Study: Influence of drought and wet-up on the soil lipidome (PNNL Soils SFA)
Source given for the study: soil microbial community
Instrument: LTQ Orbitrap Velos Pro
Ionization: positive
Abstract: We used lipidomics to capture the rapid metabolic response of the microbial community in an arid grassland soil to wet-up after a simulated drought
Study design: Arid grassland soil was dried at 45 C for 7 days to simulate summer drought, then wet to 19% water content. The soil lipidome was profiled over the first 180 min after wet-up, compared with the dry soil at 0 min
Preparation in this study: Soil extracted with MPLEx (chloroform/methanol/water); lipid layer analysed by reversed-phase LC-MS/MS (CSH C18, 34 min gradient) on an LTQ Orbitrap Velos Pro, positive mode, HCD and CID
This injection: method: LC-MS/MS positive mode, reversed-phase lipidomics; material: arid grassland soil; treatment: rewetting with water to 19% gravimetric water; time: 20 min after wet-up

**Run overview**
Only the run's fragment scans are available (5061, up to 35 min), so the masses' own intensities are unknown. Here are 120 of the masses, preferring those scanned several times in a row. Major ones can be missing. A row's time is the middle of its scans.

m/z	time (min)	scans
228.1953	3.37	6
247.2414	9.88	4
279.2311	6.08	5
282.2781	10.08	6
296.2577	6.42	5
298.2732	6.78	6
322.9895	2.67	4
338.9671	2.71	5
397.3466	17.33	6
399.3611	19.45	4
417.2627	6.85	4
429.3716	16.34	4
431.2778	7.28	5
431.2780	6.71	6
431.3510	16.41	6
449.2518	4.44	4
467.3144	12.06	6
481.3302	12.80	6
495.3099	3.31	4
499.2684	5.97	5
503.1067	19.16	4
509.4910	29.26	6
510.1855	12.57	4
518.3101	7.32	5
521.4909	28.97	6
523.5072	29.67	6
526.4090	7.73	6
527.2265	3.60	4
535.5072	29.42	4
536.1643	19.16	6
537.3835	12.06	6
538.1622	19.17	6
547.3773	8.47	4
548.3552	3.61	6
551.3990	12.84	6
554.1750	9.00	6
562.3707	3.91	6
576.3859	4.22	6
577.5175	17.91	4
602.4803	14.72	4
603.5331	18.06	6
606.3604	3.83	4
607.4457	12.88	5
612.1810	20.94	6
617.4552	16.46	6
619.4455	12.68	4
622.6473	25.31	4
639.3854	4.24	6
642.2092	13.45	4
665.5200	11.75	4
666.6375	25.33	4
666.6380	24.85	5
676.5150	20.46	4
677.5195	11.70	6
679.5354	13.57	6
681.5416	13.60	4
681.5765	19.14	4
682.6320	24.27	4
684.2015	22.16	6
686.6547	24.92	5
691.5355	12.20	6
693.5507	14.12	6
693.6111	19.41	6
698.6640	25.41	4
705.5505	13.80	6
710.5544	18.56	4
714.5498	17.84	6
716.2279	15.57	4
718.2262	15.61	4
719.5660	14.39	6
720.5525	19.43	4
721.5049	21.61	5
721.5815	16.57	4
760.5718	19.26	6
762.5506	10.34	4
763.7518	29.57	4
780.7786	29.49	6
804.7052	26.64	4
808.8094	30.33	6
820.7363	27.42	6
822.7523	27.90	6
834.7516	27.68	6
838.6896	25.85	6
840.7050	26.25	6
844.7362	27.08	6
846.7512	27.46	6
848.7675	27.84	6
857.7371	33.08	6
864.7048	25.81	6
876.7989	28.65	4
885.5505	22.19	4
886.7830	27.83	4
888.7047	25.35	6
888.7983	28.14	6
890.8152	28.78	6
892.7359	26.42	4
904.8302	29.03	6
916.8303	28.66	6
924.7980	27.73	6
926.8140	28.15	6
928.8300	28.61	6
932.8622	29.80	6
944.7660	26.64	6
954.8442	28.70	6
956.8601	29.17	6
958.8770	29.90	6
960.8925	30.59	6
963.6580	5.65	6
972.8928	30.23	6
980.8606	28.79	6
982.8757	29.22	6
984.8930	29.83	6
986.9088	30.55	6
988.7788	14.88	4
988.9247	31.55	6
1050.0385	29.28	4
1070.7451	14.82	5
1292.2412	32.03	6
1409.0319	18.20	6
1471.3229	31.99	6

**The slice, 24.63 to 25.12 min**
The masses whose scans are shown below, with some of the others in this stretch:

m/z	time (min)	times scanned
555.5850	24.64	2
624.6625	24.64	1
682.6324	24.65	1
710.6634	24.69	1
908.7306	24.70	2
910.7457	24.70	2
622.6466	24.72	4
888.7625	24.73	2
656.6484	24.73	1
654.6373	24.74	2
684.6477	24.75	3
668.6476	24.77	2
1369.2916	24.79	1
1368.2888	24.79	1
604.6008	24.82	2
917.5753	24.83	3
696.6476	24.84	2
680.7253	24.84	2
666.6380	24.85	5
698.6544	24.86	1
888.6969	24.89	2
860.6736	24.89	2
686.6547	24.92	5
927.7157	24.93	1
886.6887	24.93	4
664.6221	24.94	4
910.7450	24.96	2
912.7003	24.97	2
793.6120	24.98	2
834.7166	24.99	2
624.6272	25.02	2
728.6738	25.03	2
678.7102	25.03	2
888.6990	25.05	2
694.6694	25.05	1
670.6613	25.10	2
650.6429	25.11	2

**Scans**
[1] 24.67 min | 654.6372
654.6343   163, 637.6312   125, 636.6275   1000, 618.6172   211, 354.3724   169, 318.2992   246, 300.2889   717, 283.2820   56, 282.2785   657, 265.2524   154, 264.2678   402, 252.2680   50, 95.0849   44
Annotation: Probably Cer 41:0;O3, C41H83NO4, as [M+H]+.
Peaks: 654.6343: C41H84NO4+ precursor; 636.6275: C41H82NO3+ (H2O lost); 618.6172: C41H80NO2+ (2 H2O lost); 354.3724: C23H48NO+; 318.2992: C18H40NO3+; 300.2889: C18H38NO2+; 282.2785: C18H36NO+; 265.2524: C18H33O+; 264.2678: C18H34N+; 252.2680: C17H34N+; 95.0849: C7H11+

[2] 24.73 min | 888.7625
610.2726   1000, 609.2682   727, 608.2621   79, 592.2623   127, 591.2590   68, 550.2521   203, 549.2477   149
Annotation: Tentative composition C55H102NO7+. Much of the strong signal is not assigned to this ion.

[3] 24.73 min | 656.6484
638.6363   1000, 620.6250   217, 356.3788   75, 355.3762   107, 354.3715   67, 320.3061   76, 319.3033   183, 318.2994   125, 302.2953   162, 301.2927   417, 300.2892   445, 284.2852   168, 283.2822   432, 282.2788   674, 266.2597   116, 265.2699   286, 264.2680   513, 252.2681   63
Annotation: Mass differences fit H2O to 638.6363. No formula scored well. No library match.

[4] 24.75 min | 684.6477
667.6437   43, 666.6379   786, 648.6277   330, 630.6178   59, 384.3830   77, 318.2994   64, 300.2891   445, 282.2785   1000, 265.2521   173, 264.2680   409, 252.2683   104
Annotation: Tentatively the lipid Cer 42:0;O4 (C42H85NO5, [M+H]+).
Peaks: 666.6379: C42H84NO4+ (H2O lost); 648.6277: C42H82NO3+ (2 H2O lost); 630.6178: C42H80NO2+ (3 H2O lost); 384.3830: C24H50NO2+; 318.2994: C18H40NO3+; 300.2891: C18H38NO2+; 282.2785: C18H36NO+; 265.2521: C18H33O+; 264.2680: C18H34N+; 252.2683: C17H34N+

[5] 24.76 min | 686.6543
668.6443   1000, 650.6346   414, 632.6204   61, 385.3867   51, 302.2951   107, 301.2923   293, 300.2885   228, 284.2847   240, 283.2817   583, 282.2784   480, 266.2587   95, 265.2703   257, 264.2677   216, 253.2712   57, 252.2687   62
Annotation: Tentative composition C42H86NO5+. What was isolated is the M+2 isotope of that ion.

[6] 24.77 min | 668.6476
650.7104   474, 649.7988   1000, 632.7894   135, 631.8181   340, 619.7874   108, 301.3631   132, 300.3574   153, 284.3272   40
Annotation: Likely inorganic or metal-containing ion.

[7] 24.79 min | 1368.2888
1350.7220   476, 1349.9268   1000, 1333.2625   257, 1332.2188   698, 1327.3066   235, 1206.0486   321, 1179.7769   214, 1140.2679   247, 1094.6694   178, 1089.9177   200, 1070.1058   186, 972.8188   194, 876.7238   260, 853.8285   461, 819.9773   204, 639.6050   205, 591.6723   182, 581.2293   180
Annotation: Tentative composition C84H171N2O10+. This ion alone may not settle the call. Much of the strong signal is not assigned to this ion.

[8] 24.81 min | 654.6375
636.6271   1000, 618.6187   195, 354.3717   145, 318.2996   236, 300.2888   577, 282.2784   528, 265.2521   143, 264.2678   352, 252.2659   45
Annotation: Probably Cer 41:0;O3, C41H83NO4, as [M+H]+.
Peaks: 636.6271: C41H82NO3+ (H2O lost); 618.6187: C41H80NO2+ (2 H2O lost); 354.3717: C23H48NO+; 318.2996: C18H40NO3+; 300.2888: C18H38NO2+; 282.2784: C18H36NO+; 265.2521: C18H33O+; 264.2678: C18H34N+

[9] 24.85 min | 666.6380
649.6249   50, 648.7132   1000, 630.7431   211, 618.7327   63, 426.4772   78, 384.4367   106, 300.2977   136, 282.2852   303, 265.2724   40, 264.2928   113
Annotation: Tentative composition C42H84NO4+. This scan alone may not settle the call. Much of the strong signal is not assigned to this ion.

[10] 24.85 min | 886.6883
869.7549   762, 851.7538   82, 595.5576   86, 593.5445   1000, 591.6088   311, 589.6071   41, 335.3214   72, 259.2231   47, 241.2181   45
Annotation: The ion is C57H92NO6+. This scan alone may not settle the call.

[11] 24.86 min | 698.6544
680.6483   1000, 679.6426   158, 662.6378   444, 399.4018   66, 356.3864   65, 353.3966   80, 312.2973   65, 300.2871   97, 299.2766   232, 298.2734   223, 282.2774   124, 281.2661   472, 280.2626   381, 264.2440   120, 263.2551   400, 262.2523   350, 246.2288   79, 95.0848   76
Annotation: Tentative composition C43H86NO5+. What was isolated is the M+2 isotope of that ion.

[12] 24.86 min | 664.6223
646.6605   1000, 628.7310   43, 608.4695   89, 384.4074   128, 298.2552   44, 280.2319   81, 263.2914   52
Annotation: The ion is C42H82NO4+. This scan alone may not settle the call. Much of the strong signal is not assigned to this ion.

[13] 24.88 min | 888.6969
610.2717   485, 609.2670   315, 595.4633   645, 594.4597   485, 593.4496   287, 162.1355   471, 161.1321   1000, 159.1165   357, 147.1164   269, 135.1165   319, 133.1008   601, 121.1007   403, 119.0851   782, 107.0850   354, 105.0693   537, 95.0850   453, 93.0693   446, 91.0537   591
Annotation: Tentative composition C57H92NO6+.

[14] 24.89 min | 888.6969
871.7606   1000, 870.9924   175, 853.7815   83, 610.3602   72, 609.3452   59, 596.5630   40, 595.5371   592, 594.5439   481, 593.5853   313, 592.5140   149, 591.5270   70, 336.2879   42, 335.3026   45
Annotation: The ion is C57H92NO6+. What was isolated is the M+2 isotope of that ion.

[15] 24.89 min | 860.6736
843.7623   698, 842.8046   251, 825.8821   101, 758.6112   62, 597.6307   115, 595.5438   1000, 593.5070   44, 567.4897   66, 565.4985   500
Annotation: Tentative composition C55H90NO6+.
Peaks: 597.6307: C43H81+; 595.5438: C41H71O2+; 593.5070: C44H65+; 567.4897: C42H63+; 565.4985: C39H65O2+

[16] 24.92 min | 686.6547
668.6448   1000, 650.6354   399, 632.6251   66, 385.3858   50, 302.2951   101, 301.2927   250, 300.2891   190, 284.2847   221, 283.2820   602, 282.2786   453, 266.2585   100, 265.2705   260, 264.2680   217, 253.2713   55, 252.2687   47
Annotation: Tentative composition C42H86NO5+. What was isolated is the M+2 isotope of that ion.

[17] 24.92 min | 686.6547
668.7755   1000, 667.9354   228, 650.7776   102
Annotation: The ion is C42H86NO5+. What was isolated is the M+2 isotope of that ion.

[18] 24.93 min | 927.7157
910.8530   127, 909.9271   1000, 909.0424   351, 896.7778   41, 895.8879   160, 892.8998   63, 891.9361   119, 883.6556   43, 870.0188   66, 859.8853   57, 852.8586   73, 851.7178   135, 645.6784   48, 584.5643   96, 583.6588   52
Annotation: The ion is C59H95N2O6+. This ion alone may not settle the call.

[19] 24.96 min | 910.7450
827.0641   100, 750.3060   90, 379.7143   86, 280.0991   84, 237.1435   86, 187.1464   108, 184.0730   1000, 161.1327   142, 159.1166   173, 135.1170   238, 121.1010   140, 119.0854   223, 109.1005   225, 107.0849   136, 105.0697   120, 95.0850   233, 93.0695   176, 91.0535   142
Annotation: Low-mass fragments fit 161.1327 C12H17+, 159.1166 C12H15+, 135.1170 C10H15+, 121.1010 C9H13+, 119.0854 C9H11+, 109.1005 C8H13+, 107.0849 C8H11+, 105.0697 C8H9+, 95.0850 C7H11+, 93.0695 C7H9+, 91.0535 C7H7+. No formula scored well. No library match.

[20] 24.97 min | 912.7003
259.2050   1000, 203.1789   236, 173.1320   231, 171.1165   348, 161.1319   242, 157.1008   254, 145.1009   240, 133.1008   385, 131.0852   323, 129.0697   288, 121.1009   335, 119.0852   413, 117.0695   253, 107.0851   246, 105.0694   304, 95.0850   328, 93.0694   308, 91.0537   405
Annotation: [M+NH4]+ of C59H90O6. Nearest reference: TG 56:12; the fit is partial. (triacylglycerol).
Peaks: 259.2050: C18H27O+; 173.1320: C13H17+; 171.1165: C13H15+; 161.1319: C12H17+; 157.1008: C12H13+; 145.1009: C11H13+; 133.1008: C10H13+; 131.0852: C10H11+; 129.0697: C10H9+; 121.1009: C9H13+; 119.0852: C9H11+; 117.0695: C9H9+; 107.0851: C8H11+; 105.0694: C8H9+; 95.0850: C7H11+; 93.0694: C7H9+; 91.0537: C7H7+

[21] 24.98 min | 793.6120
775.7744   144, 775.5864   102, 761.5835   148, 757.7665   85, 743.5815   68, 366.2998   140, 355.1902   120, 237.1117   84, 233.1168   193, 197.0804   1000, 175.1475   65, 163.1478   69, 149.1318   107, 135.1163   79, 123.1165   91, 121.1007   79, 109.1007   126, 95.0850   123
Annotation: Low-mass fragments fit 163.1478 C12H19+, 149.1318 C11H17+, 135.1163 C10H15+, 123.1165 C9H15+, 121.1007 C9H13+, 109.1007 C8H13+, 95.0850 C7H11+. No formula scored well. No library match.

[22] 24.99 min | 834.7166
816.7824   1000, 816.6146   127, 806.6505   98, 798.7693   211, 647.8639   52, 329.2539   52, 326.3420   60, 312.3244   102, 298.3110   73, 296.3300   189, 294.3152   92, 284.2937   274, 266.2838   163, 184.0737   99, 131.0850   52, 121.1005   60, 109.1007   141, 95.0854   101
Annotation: Low-mass fragments fit 131.0850 C10H11+, 121.1005 C9H13+, 109.1007 C8H13+, 95.0854 C7H11+. No formula scored well. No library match.

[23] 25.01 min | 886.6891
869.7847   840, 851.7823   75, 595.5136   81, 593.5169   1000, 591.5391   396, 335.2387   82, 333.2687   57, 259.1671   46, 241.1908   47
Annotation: The ion is C57H92NO6+. This scan alone may not settle the call.

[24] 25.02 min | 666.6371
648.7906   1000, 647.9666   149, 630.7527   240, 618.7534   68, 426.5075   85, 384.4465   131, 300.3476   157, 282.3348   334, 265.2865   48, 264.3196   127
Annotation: The ion is C42H84NO4+. This scan alone may not settle the call. Much of the strong signal is not assigned to this ion.

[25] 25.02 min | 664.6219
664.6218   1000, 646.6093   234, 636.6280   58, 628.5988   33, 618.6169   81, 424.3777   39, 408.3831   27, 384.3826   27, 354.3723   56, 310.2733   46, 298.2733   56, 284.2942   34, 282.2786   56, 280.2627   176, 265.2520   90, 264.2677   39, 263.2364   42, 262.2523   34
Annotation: Probably Cer 42:2;O3, C42H81NO4, as [M+H]+.
Peaks: 664.6218: C42H82NO4+ precursor; 646.6093: C42H80NO3+ (H2O lost); 636.6280: C41H82NO3+ (CO lost); 628.5988: C42H78NO2+ (2 H2O lost); 618.6169: C41H80NO2+ (CH2O2 lost); 424.3777: C26H50NO3+; 408.3831: C26H50NO2+; 384.3826: C24H50NO2+; 354.3723: C23H48NO+; 310.2733: C19H36NO2+; 298.2733: C18H36NO2+; 284.2942: C18H38NO+; 282.2786: C18H36NO+; 280.2627: C18H34NO+; 265.2520: C18H33O+; 264.2677: C18H34N+; 263.2364: C18H31O+; 262.2523: C18H32N+

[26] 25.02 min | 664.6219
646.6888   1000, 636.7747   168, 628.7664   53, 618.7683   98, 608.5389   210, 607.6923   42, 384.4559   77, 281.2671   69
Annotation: The ion is C42H82NO4+. This scan alone may not settle the call. Much of the strong signal is not assigned to this ion.

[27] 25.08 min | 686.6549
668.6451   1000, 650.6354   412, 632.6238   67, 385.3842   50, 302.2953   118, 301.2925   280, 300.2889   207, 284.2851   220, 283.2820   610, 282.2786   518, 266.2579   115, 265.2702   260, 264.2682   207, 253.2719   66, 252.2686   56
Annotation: Mass differences fit H2O to 668.6451, 2 H2O to 650.6354. No formula scored well. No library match.

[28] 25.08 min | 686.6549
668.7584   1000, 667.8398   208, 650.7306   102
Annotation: The ion is C42H86NO5+. What was isolated is the M+2 isotope of that ion.

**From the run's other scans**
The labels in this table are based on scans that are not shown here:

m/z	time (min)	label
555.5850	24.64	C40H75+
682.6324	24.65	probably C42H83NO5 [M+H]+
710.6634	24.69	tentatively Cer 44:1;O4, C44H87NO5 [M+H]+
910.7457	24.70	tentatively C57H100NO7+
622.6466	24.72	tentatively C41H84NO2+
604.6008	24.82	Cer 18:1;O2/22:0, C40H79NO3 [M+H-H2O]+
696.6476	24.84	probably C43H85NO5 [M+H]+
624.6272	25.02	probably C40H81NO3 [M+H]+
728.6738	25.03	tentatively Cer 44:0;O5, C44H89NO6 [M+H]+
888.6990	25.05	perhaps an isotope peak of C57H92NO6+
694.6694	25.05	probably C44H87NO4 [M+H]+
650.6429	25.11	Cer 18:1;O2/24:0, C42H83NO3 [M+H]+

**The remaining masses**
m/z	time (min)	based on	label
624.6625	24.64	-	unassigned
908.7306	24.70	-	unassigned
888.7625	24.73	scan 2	tentatively C55H102NO7+ (the spectrum may be mixed)
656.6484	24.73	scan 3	unassigned
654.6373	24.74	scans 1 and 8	likely Cer 41:0;O3, C41H83NO4 [M+H]+
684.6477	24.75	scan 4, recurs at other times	tentatively Cer 42:0;O4, C42H85NO5 [M+H]+ (perhaps background, or a peak's tail)
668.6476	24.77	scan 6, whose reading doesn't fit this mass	unassigned
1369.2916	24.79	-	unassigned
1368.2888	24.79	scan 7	tentatively C84H171N2O10+ (the spectrum may be mixed)
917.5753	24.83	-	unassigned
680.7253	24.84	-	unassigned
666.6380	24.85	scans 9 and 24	tentatively C42H84NO4+ (the spectrum may be mixed)
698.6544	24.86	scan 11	perhaps an isotope peak of C43H86NO5+
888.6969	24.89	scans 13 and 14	perhaps an isotope peak of C57H92NO6+
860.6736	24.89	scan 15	tentatively C55H90NO6+
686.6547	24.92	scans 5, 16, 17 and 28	perhaps an isotope peak of C42H86NO5+
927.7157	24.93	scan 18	probably C59H95N2O6+
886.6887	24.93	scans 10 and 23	probably C57H92NO6+
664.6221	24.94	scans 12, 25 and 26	likely Cer 42:2;O3, C42H81NO4 [M+H]+
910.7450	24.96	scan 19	unassigned
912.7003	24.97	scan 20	tentatively TG 56:12 or an isomer, C59H90O6 [M+NH4]+
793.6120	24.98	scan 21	unassigned
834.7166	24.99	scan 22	unassigned
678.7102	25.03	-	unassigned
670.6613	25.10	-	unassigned